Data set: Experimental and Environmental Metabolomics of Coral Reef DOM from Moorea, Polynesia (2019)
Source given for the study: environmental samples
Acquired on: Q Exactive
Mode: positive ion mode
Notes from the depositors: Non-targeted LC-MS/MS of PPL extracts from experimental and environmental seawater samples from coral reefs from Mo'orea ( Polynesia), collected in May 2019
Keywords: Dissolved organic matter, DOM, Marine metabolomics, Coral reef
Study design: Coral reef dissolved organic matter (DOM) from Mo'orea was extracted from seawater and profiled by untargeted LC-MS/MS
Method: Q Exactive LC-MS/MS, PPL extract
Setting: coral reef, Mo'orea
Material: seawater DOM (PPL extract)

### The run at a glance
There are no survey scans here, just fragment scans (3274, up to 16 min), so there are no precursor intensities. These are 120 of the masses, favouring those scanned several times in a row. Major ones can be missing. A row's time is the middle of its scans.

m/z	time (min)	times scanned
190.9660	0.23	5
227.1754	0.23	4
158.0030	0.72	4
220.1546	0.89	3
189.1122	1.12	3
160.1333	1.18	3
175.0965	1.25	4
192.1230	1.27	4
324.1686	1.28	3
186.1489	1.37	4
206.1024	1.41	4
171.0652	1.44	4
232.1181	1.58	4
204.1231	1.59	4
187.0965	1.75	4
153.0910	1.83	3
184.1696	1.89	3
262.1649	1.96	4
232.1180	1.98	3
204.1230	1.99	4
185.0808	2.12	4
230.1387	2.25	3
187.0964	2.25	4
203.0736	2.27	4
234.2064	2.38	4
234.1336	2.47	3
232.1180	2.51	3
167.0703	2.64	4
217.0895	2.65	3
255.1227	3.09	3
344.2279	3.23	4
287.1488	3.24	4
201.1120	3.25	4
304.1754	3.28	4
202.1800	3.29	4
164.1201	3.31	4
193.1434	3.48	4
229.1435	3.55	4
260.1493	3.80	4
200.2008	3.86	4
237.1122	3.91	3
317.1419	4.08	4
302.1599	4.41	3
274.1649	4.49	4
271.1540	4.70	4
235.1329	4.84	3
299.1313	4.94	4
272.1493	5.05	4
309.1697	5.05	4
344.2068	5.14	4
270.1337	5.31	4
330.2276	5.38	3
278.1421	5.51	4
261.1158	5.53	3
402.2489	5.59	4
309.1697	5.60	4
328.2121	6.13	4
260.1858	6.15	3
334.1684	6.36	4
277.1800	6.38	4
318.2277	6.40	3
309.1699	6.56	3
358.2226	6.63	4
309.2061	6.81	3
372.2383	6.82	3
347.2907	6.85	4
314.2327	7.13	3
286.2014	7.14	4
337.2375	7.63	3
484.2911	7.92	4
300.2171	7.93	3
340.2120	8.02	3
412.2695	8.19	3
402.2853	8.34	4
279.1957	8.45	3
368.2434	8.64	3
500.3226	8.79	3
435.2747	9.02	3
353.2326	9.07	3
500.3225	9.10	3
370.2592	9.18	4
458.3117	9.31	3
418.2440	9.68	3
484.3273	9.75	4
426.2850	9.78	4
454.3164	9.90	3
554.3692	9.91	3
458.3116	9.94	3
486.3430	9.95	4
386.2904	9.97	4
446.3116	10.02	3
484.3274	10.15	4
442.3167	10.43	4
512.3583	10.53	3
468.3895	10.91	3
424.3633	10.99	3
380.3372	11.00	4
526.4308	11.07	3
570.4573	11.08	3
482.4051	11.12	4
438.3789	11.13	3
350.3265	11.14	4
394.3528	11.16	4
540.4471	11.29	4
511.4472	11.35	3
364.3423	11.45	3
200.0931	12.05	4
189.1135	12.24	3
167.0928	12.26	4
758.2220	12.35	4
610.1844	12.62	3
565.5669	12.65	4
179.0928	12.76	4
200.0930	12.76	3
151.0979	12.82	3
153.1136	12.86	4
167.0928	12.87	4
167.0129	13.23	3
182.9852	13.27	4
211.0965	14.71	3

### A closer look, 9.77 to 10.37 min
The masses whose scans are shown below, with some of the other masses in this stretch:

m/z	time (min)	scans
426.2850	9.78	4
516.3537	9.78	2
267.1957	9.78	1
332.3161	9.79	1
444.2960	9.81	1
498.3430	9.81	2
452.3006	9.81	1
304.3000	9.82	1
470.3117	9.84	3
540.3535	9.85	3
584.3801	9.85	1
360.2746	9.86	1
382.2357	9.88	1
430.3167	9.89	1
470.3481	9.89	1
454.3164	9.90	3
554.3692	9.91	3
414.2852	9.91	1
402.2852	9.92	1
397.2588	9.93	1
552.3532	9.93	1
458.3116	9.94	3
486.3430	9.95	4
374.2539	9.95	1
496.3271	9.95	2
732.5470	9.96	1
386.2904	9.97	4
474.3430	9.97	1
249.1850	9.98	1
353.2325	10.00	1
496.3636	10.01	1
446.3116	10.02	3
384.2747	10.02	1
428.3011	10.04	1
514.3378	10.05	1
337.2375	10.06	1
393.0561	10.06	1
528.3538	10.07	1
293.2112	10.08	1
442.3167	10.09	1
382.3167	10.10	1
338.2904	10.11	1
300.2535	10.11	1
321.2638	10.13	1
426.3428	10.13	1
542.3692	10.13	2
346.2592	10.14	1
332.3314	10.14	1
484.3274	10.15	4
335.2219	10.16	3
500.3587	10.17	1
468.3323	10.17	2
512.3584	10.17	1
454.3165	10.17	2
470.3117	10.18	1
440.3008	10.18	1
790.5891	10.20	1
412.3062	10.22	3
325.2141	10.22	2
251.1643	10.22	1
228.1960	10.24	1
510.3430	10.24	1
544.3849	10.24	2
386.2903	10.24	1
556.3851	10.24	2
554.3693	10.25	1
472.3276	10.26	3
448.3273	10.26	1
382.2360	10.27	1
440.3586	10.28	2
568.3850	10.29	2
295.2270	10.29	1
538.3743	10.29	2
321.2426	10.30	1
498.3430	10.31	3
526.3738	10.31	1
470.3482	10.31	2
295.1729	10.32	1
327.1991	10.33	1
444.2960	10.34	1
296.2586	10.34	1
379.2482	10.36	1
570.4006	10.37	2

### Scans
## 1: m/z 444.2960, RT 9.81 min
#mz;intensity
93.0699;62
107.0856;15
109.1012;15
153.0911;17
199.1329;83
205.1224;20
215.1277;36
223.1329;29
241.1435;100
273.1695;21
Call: C23H42NO7+; most likely C23H38O7 as [M+NH4]+. No structure assigned. (p = 0.92).
Peak assignments: 93.0699 C7H9+; 107.0856 C8H11+; 109.1012 C8H13+; 199.1329 C11H19O3+; 205.1224 C13H17O2+; 215.1277 C11H19O4+; 223.1329 C13H19O3+; 241.1435 C13H21O4+; 273.1695 C14H25O5+

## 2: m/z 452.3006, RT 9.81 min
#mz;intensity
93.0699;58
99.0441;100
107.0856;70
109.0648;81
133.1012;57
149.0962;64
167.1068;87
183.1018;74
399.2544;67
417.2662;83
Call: C25H42NO6+; most likely C25H38O6 as [M+NH4]+. No structure assigned. (p = 0.94).
Peak assignments: 93.0699 C7H9+; 99.0441 C5H7O2+; 107.0856 C8H11+; 109.0648 C7H9O+; 183.1018 C10H15O3+; 399.2544 C25H35O4+ loss of 2 H2O + NH3

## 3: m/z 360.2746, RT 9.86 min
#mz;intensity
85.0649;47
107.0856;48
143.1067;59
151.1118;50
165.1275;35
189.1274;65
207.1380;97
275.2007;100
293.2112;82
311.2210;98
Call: C19H38NO5+; most likely C19H34O5 as [M+NH4]+. No structure assigned. (p = 0.95).
Peak assignments: 85.0649 C5H9O+; 107.0856 C8H11+; 143.1067 C8H15O2+; 165.1275 C11H17O+; 189.1274 C13H17O+; 275.2007 C18H27O2+; 293.2112 C18H29O3+; 311.2210 C18H31O4+

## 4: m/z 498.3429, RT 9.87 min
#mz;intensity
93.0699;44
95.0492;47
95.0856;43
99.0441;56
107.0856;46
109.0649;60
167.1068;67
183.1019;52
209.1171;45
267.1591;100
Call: Composition C27H48NO7+; not identified further. (p = 0.98).
Peak assignments: 93.0699 C7H9+; 95.0492 C6H7O+; 95.0856 C7H11+; 99.0441 C5H7O2+; 107.0856 C8H11+; 109.0649 C7H9O+; 183.1019 C10H15O3+; 209.1171 C12H17O3+; 267.1591 C15H23O4+

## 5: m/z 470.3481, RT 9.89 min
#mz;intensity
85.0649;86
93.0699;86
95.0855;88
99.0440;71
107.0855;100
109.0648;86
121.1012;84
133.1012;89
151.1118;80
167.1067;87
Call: Composition C26H48NO6+; not identified further. (p = 0.97).
Peak assignments: 85.0649 C5H9O+; 93.0699 C7H9+; 95.0855 C7H11+; 99.0440 C5H7O2+; 107.0855 C8H11+; 109.0648 C7H9O+

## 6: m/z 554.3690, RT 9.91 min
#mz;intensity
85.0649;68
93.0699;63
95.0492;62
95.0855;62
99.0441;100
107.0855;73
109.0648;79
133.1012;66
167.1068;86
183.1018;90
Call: C30H52NO8+; most likely C30H48O8 as [M+NH4]+. No structure assigned. (p = 0.92).
Peak assignments: 85.0649 C5H9O+; 93.0699 C7H9+; 95.0492 C6H7O+; 95.0855 C7H11+; 99.0441 C5H7O2+; 107.0855 C8H11+; 109.0648 C7H9O+; 183.1018 C10H15O3+

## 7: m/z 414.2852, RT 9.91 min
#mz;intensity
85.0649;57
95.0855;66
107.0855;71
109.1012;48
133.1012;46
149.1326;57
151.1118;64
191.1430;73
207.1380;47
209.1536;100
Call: Composition C22H40NO6+; not identified further. (p = 1.00).
Peak assignments: 85.0649 C5H9O+; 95.0855 C7H11+; 107.0855 C8H11+; 109.1012 C8H13+; 149.1326 C11H17+; 191.1430 C13H19O+; 207.1380 C13H19O2+; 209.1536 C13H21O2+

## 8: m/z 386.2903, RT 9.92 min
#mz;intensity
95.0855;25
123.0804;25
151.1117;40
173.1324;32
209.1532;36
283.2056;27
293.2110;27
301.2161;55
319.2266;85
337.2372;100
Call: Composition C21H40NO5+; not identified further. (p = 0.99).
Peak assignments: 95.0855 C7H11+; 173.1324 C13H17+; 209.1532 C13H21O2+; 283.2056 C20H27O+; 293.2110 C18H29O3+; 301.2161 C20H29O2+; 319.2266 C20H31O3+; 337.2372 C20H33O4+

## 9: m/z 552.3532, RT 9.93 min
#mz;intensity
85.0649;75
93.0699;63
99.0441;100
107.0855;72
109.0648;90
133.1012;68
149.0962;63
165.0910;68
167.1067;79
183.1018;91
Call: C30H50NO8+; most likely C30H46O8 as [M+NH4]+. No structure assigned. (p = 0.98).
Peak assignments: 85.0649 C5H9O+; 93.0699 C7H9+; 99.0441 C5H7O2+; 107.0855 C8H11+; 109.0648 C7H9O+; 183.1018 C10H15O3+

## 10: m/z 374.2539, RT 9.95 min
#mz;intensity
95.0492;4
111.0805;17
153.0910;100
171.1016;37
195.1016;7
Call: C19H36NO6+; most likely C19H32O6 as [M+NH4]+. No structure assigned. (p = 0.91).
Peak assignments: 111.0805 C7H11O+; 171.1016 C9H15O3+; 195.1016 C11H15O3+

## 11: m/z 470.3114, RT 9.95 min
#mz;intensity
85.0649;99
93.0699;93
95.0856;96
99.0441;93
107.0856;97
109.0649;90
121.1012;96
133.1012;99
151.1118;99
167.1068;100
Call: Composition C25H44NO7+; not identified further. (p = 0.99).
Peak assignments: 85.0649 C5H9O+; 93.0699 C7H9+; 95.0856 C7H11+; 99.0441 C5H7O2+; 107.0856 C8H11+; 109.0649 C7H9O+

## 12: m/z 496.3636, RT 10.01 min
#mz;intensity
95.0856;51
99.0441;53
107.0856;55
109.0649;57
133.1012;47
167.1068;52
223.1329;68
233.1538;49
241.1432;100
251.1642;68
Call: Ion formula probably C28H50NO6+. (p = 0.84).
Peak assignments: 95.0856 C7H11+; 99.0441 C5H7O2+; 107.0856 C8H11+; 109.0649 C7H9O+; 223.1329 C13H19O3+; 233.1538 C15H21O2+; 241.1432 C13H21O4+; 251.1642 C15H23O3+

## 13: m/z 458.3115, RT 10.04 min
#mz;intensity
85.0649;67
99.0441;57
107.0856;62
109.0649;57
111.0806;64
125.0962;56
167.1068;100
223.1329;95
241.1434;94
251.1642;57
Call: C24H44NO7+; most likely C24H40O7 as [M+NH4]+. No structure assigned. (p = 0.95).
Peak assignments: 85.0649 C5H9O+; 99.0441 C5H7O2+; 107.0856 C8H11+; 109.0649 C7H9O+; 111.0806 C7H11O+; 223.1329 C13H19O3+; 241.1434 C13H21O4+; 251.1642 C15H23O3+

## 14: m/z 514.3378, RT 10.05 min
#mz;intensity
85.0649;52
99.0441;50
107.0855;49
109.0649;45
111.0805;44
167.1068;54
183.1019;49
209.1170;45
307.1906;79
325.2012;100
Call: C27H48NO8+; most likely C27H44O8 as [M+NH4]+. No structure assigned. (p = 0.97).
Peak assignments: 85.0649 C5H9O+; 99.0441 C5H7O2+; 107.0855 C8H11+; 109.0649 C7H9O+; 111.0805 C7H11O+; 183.1019 C10H15O3+; 209.1170 C12H17O3+; 307.1906 C18H27O4+; 325.2012 C18H29O5+

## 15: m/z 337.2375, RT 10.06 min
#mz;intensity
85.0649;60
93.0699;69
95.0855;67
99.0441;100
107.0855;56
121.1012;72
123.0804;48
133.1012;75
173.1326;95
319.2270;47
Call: Composition C20H33O4+; not identified further. (p = 1.00).
Peak assignments: 85.0649 C5H9O+; 93.0699 C7H9+; 95.0855 C7H11+; 99.0441 C5H7O2+; 107.0855 C8H11+; 173.1326 C13H17+; 319.2270 C20H31O3+ loss of H2O

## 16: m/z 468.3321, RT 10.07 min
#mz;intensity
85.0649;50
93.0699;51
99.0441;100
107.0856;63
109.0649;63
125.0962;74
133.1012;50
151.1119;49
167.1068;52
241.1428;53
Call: C26H46NO6+; most likely C26H42O6 as [M+NH4]+. No structure assigned. (p = 0.94).
Peak assignments: 85.0649 C5H9O+; 93.0699 C7H9+; 99.0441 C5H7O2+; 107.0856 C8H11+; 109.0649 C7H9O+; 241.1428 C13H21O4+

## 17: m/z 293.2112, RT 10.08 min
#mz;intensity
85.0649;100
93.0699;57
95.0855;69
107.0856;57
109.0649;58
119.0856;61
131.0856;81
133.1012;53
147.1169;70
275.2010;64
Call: Composition C18H29O3+; not identified further. (p = 1.00).
Peak assignments: 85.0649 C5H9O+; 93.0699 C7H9+; 95.0855 C7H11+; 107.0856 C8H11+; 109.0649 C7H9O+; 119.0856 C9H11+; 275.2010 C18H27O2+ loss of H2O

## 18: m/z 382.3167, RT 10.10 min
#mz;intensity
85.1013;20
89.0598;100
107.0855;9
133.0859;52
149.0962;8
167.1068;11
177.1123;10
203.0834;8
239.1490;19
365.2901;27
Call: C19H44NO6+; most likely C19H40O6 as [M+NH4]+. No structure assigned. (p = 0.97). Class: Organooxygen compounds.
Peak assignments: 85.1013 C6H13+; 89.0598 C4H9O2+; 107.0855 C8H11+; 177.1123 C8H17O4+; 239.1490 C10H23O6+; 365.2901 C19H41O6+ loss of NH3

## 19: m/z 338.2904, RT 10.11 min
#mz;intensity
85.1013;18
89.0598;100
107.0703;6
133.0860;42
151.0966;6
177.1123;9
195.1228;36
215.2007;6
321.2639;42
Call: C17H40NO5+; most likely C17H36O5 as [M+NH4]+. No structure assigned. (p = 1.00).
Peak assignments: 85.1013 C6H13+; 107.0703 C4H11O3+; 195.1228 C8H19O5+; 321.2639 C17H37O5+ loss of NH3
Chance of each structure for C17H36O5 [M+NH4]+: 0.34 2-[2-[2-(2-nonoxyethoxy)ethoxy]ethoxy]ethanol, CCCCCCCCCOCCOCCOCCOCCO; 0.06 2-[2-[2-[2-(7-methyloctoxy)ethoxy]ethoxy]ethoxy]ethanol, CC(C)CCCCCCOCCOCCOCCOCCO; 0.60 none of these

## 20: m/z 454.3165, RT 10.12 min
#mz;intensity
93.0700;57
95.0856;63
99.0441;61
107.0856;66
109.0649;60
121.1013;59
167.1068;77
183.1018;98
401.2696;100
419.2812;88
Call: C25H44NO6+; most likely C25H40O6 as [M+NH4]+. No structure assigned. (p = 0.87).
Peak assignments: 93.0700 C7H9+; 95.0856 C7H11+; 99.0441 C5H7O2+; 107.0856 C8H11+; 109.0649 C7H9O+; 183.1018 C10H15O3+; 401.2696 C25H37O4+ loss of 2 H2O + NH3

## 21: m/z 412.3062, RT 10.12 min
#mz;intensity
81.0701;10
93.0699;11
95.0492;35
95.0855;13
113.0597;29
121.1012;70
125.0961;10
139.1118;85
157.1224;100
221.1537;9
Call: Composition C23H42NO5+; not identified further. (p = 0.98).
Peak assignments: 81.0701 C6H9+; 93.0699 C7H9+; 95.0492 C6H7O+; 95.0855 C7H11+; 113.0597 C6H9O2+; 139.1118 C9H15O+; 157.1224 C9H17O2+; 221.1537 C14H21O2+

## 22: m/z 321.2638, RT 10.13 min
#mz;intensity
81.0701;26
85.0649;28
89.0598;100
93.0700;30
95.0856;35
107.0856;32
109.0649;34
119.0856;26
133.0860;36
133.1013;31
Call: Comes out with scan 19, and the two masses fit one molecule, C17H36O5, as [M+NH4]+ there and [M+H]+ here. The ion is then C17H37O5+.
Peak assignments: 81.0701 C6H9+; 85.0649 C5H9O+; 93.0700 C7H9+; 95.0856 C7H11+; 107.0856 C8H11+; 109.0649 C7H9O+; 119.0856 C9H11+
Chance of each structure for C17H36O5 [M+H]+: 0.18 2-[2-[2-(2-nonoxyethoxy)ethoxy]ethoxy]ethanol, CCCCCCCCCOCCOCCOCCOCCO; 0.82 none of these

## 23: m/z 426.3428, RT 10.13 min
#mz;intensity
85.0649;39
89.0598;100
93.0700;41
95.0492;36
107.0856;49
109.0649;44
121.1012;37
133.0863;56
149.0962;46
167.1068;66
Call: C21H48NO7+; most likely C21H44O7 as [M+NH4]+. No structure assigned. (p = 0.94). Class: Organooxygen compounds.
Peak assignments: 85.0649 C5H9O+; 89.0598 C4H9O2+; 93.0700 C7H9+; 95.0492 C6H7O+; 107.0856 C8H11+; 109.0649 C7H9O+
Chance of each structure for C21H44O7 [M+NH4]+: 0.18 CCCCCCCCCOCCOCCOCCOCCOCCOCCO; 0.82 none of these

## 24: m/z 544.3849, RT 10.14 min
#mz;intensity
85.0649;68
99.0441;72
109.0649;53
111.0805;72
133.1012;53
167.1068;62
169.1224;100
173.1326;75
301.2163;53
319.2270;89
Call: Ion formula probably C29H54NO8+. (p = 0.53).
Peak assignments: 85.0649 C5H9O+; 99.0441 C5H7O2+; 109.0649 C7H9O+; 111.0805 C7H11O+; 169.1224 C10H17O2+; 173.1326 C13H17+

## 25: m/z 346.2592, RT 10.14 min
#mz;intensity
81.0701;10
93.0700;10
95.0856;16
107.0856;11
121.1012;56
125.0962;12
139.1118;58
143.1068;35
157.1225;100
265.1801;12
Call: C18H36NO5+; most likely C18H32O5 as [M+NH4]+. No structure assigned. (p = 0.95).
Peak assignments: 81.0701 C6H9+; 93.0700 C7H9+; 95.0856 C7H11+; 107.0856 C8H11+; 139.1118 C9H15O+; 143.1068 C8H15O2+; 157.1225 C9H17O2+; 265.1801 C16H25O3+

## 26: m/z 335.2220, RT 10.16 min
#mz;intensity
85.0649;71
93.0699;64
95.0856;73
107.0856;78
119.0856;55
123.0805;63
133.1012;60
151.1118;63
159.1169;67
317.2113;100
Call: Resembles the [M+H-2H2O]+ spectrum of FA 18:2;O3 (m/z 293.2111); the precursor differs by +C2H2O. 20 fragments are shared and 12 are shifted. That gives C20H31O4+. Treat the relationship as a lead only.
Peak assignments: 93.0699 C7H9+; 95.0856 C7H11+; 107.0856 C8H11+; 119.0856 C9H11+; 317.2113 C20H29O3+ loss of H2O

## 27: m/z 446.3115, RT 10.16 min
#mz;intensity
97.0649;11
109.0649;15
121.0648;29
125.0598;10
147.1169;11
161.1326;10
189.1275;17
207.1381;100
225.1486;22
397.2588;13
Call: C23H44NO7+; most likely C23H40O7 as [M+NH4]+. No structure assigned. (p = 0.97).
Peak assignments: 97.0649 C6H9O+; 109.0649 C7H9O+; 125.0598 C7H9O2+; 161.1326 C12H17+; 189.1275 C13H17O+; 207.1381 C13H19O2+; 225.1486 C13H21O3+; 397.2588 C22H37O6+

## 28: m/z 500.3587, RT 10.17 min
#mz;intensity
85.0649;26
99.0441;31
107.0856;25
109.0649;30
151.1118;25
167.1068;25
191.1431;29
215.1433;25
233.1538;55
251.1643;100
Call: C27H50NO7+; most likely C27H46O7 as [M+NH4]+. No structure assigned. (p = 0.89).
Peak assignments: 85.0649 C5H9O+; 99.0441 C5H7O2+; 107.0856 C8H11+; 109.0649 C7H9O+; 191.1431 C13H19O+; 215.1433 C15H19O+; 233.1538 C15H21O2+; 251.1643 C15H23O3+

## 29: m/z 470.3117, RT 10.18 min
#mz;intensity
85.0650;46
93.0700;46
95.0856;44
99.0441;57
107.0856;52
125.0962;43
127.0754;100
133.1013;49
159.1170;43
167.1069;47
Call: C25H44NO7+; most likely C25H40O7 as [M+NH4]+. No structure assigned. (p = 0.89).
Peak assignments: 85.0650 C5H9O+; 93.0700 C7H9+; 95.0856 C7H11+; 99.0441 C5H7O2+; 107.0856 C8H11+

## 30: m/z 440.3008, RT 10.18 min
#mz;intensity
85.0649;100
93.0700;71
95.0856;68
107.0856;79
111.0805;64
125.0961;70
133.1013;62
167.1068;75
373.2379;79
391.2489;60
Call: Composition C24H42NO6+; not identified further. (p = 1.00).
Peak assignments: 85.0649 C5H9O+; 93.0700 C7H9+; 95.0856 C7H11+; 107.0856 C8H11+; 111.0805 C7H11O+; 373.2379 C23H33O4+; 391.2489 C23H35O5+

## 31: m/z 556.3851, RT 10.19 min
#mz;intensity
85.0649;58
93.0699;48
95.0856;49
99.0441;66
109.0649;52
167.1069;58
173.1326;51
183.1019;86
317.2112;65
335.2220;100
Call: C30H54NO8+; most likely C30H50O8 as [M+NH4]+. No structure assigned. (p = 0.90).
Peak assignments: 85.0649 C5H9O+; 93.0699 C7H9+; 95.0856 C7H11+; 99.0441 C5H7O2+; 109.0649 C7H9O+; 173.1326 C13H17+; 183.1019 C10H15O3+; 335.2220 C20H31O4+

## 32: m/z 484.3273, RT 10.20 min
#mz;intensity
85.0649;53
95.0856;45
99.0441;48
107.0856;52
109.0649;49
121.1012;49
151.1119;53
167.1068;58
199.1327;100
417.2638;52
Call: C26H46NO7+; most likely C26H42O7 as [M+NH4]+. No structure assigned. (p = 0.93).
Peak assignments: 85.0649 C5H9O+; 95.0856 C7H11+; 99.0441 C5H7O2+; 107.0856 C8H11+; 109.0649 C7H9O+; 199.1327 C11H19O3+; 417.2638 C25H37O5+

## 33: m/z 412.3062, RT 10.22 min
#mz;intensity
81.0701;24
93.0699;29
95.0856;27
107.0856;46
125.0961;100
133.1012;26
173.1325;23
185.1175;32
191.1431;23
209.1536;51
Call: Ion formula probably C23H42NO5+. (p = 0.89).
Peak assignments: 81.0701 C6H9+; 93.0699 C7H9+; 95.0856 C7H11+; 107.0856 C8H11+; 173.1325 C13H17+; 185.1175 C10H17O3+; 191.1431 C13H19O+; 209.1536 C13H21O2+

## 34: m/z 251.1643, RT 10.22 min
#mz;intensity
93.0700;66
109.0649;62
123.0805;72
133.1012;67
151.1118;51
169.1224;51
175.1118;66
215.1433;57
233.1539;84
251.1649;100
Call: Composition C15H23O3+; not identified further. (p = 1.00).
Peak assignments: 93.0700 C7H9+; 109.0649 C7H9O+; 169.1224 C10H17O2+ loss of C5H6O; 175.1118 C12H15O+ loss of C3H8O2; 215.1433 C15H19O+ loss of 2 H2O; 233.1539 C15H21O2+ loss of H2O; 251.1649 C15H23O3+ (precursor)

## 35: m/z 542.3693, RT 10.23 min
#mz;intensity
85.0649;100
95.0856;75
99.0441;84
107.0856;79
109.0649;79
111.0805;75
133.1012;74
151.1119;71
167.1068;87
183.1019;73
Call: C29H52NO8+; most likely C29H48O8 as [M+NH4]+. No structure assigned. (p = 0.84).
Peak assignments: 85.0649 C5H9O+; 95.0856 C7H11+; 99.0441 C5H7O2+; 107.0856 C8H11+; 109.0649 C7H9O+; 111.0805 C7H11O+; 183.1019 C10H15O3+

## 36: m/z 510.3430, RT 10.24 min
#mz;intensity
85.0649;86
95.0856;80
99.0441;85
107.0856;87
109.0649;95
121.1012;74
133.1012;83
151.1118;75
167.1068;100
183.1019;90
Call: C28H48NO7+; most likely C28H44O7 as [M+NH4]+. No structure assigned. (p = 0.96).
Peak assignments: 85.0649 C5H9O+; 95.0856 C7H11+; 99.0441 C5H7O2+; 107.0856 C8H11+; 109.0649 C7H9O+; 183.1019 C10H15O3+

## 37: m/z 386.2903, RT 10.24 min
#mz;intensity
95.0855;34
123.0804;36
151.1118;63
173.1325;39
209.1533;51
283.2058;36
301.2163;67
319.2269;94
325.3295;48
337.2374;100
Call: C21H40NO5+; most likely C21H36O5 as [M+NH4]+. No structure assigned. (p = 0.86).
Peak assignments: 95.0855 C7H11+; 173.1325 C13H17+; 209.1533 C13H21O2+; 283.2058 C20H27O+; 301.2163 C20H29O2+; 319.2269 C20H31O3+; 337.2374 C20H33O4+

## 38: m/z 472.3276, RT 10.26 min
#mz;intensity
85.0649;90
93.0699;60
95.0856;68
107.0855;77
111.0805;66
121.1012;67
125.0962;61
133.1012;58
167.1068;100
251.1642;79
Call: C25H46NO7+; most likely C25H42O7 as [M+NH4]+. No structure assigned. (p = 0.78).
Peak assignments: 85.0649 C5H9O+; 93.0699 C7H9+; 95.0856 C7H11+; 107.0855 C8H11+; 111.0805 C7H11O+; 251.1642 C15H23O3+

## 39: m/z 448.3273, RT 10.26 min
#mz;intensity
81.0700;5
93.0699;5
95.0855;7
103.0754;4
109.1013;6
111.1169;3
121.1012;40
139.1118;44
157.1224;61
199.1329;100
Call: C23H46NO7+; most likely C23H42O7 as [M+NH4]+. No structure assigned. (p = 0.90).
Peak assignments: 81.0700 C6H9+; 93.0699 C7H9+; 95.0855 C7H11+; 109.1013 C8H13+; 139.1118 C9H15O+; 157.1224 C9H17O2+; 199.1329 C11H19O3+

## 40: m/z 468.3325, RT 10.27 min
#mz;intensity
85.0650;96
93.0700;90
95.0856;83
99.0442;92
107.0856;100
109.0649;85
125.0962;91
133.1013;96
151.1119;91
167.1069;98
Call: Ion formula probably C26H46NO6+. (p = 0.67).
Peak assignments: 85.0650 C5H9O+; 93.0700 C7H9+; 95.0856 C7H11+; 99.0442 C5H7O2+; 107.0856 C8H11+; 109.0649 C7H9O+

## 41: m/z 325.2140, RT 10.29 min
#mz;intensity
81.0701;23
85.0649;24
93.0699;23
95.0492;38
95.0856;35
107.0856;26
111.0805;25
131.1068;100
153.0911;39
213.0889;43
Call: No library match. Candidate ion formulas, none certain: C15H34O5P+ 0.11. Small ions: 131.1068 C7H15O2+, 111.0805 C7H11O+, 107.0856 C8H11+, 95.0856 C7H11+, 95.0492 C6H7O+, 93.0699 C7H9+, 85.0649 C5H9O+, 81.0701 C6H9+.

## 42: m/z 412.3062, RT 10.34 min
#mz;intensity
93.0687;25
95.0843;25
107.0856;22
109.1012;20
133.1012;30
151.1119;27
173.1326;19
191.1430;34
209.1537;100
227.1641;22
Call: C23H42NO5+; most likely C23H38O5 as [M+NH4]+. No structure assigned. (p = 0.89).
Peak assignments: 107.0856 C8H11+; 109.1012 C8H13+; 173.1326 C13H17+; 191.1430 C13H19O+; 209.1537 C13H21O2+; 227.1641 C13H23O3+

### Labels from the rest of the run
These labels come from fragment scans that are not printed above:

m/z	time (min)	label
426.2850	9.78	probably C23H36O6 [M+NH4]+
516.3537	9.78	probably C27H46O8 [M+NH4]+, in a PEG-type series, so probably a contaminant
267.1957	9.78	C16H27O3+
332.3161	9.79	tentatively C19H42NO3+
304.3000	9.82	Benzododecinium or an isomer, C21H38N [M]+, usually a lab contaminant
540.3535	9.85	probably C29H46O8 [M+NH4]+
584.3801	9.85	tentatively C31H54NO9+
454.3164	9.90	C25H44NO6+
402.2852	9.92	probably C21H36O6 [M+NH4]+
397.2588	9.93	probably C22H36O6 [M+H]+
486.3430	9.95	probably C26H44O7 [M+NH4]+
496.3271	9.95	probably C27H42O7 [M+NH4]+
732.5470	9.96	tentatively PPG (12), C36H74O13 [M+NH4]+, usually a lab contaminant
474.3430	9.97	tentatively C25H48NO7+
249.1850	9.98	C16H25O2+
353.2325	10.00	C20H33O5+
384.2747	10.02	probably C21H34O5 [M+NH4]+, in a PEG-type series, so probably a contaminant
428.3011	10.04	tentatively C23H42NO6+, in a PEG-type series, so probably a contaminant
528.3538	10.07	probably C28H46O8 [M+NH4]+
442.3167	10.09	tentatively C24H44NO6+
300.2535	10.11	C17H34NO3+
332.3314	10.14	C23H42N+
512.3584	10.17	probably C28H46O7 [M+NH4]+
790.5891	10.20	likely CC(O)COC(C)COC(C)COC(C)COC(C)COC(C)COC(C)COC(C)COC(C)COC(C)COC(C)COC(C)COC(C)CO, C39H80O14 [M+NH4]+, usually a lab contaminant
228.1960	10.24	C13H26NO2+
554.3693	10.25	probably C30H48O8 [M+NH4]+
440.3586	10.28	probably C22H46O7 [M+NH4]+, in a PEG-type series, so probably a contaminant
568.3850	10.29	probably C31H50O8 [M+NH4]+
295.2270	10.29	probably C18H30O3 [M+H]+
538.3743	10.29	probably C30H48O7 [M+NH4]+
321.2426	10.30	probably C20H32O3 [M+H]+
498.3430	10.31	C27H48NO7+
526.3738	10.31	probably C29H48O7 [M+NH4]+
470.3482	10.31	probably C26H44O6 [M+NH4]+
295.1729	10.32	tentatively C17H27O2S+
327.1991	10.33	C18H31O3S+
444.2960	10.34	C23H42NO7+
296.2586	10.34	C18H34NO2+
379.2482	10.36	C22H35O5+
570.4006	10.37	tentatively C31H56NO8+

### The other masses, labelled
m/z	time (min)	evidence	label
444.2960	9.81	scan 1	probably C23H38O7 [M+NH4]+
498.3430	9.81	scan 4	C27H48NO7+
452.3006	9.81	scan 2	probably C25H38O6 [M+NH4]+
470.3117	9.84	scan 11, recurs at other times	C25H44NO7+ (perhaps background, or a peak's tail)
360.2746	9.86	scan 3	probably C19H34O5 [M+NH4]+
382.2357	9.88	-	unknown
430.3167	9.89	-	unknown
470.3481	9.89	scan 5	C26H48NO6+
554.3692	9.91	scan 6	probably C30H48O8 [M+NH4]+
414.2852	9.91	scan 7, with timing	probably [M+NH4]+ of the molecule that gives 397.2588 (C22H36O6)
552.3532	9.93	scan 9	probably C30H46O8 [M+NH4]+
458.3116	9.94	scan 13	probably C24H40O7 [M+NH4]+
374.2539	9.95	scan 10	probably C19H32O6 [M+NH4]+
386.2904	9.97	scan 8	C21H40NO5+
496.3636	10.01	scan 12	tentatively C28H50NO6+
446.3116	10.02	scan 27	probably C23H40O7 [M+NH4]+
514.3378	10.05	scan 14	probably C27H44O8 [M+NH4]+
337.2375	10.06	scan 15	C20H33O4+
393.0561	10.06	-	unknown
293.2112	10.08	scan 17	C18H29O3+
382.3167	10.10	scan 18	probably C19H40O6 [M+NH4]+
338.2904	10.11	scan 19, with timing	probably [M+NH4]+ of the molecule that gives 321.2638 (C17H36O5)
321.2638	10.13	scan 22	probably C17H36O5 [M+H]+
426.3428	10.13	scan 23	probably C21H44O7 [M+NH4]+
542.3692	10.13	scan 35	probably C29H48O8 [M+NH4]+
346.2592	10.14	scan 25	probably C18H32O5 [M+NH4]+
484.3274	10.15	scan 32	probably C26H42O7 [M+NH4]+
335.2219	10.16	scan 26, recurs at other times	C20H31O4+ (perhaps background, or a peak's tail)
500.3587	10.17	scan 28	probably C27H46O7 [M+NH4]+
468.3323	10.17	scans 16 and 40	probably C26H42O6 [M+NH4]+
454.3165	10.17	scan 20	probably C25H40O6 [M+NH4]+
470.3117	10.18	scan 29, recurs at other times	probably C25H40O7 [M+NH4]+ (perhaps background, or a peak's tail)
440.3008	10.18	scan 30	C24H42NO6+
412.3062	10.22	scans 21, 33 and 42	probably C23H38O5 [M+NH4]+
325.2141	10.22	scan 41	unknown
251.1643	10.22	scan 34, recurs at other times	C15H23O3+ (perhaps background, or a peak's tail)
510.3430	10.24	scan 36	probably C28H44O7 [M+NH4]+
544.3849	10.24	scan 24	tentatively C29H54NO8+
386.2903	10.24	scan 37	probably C21H36O5 [M+NH4]+
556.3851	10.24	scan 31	probably C30H50O8 [M+NH4]+
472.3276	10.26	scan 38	probably C25H42O7 [M+NH4]+, in a PEG-type series, so probably a contaminant
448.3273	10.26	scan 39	probably C23H42O7 [M+NH4]+
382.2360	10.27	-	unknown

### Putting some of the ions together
- At 9.93 min, 2 masses probably come from one molecule, C22H36O6: 397.2588 [M+H]+ and 414.2852 [M+NH4]+.
- At 10.13 min, 2 masses probably come from one molecule, C17H36O5: 321.2638 [M+H]+ and 338.2904 [M+NH4]+.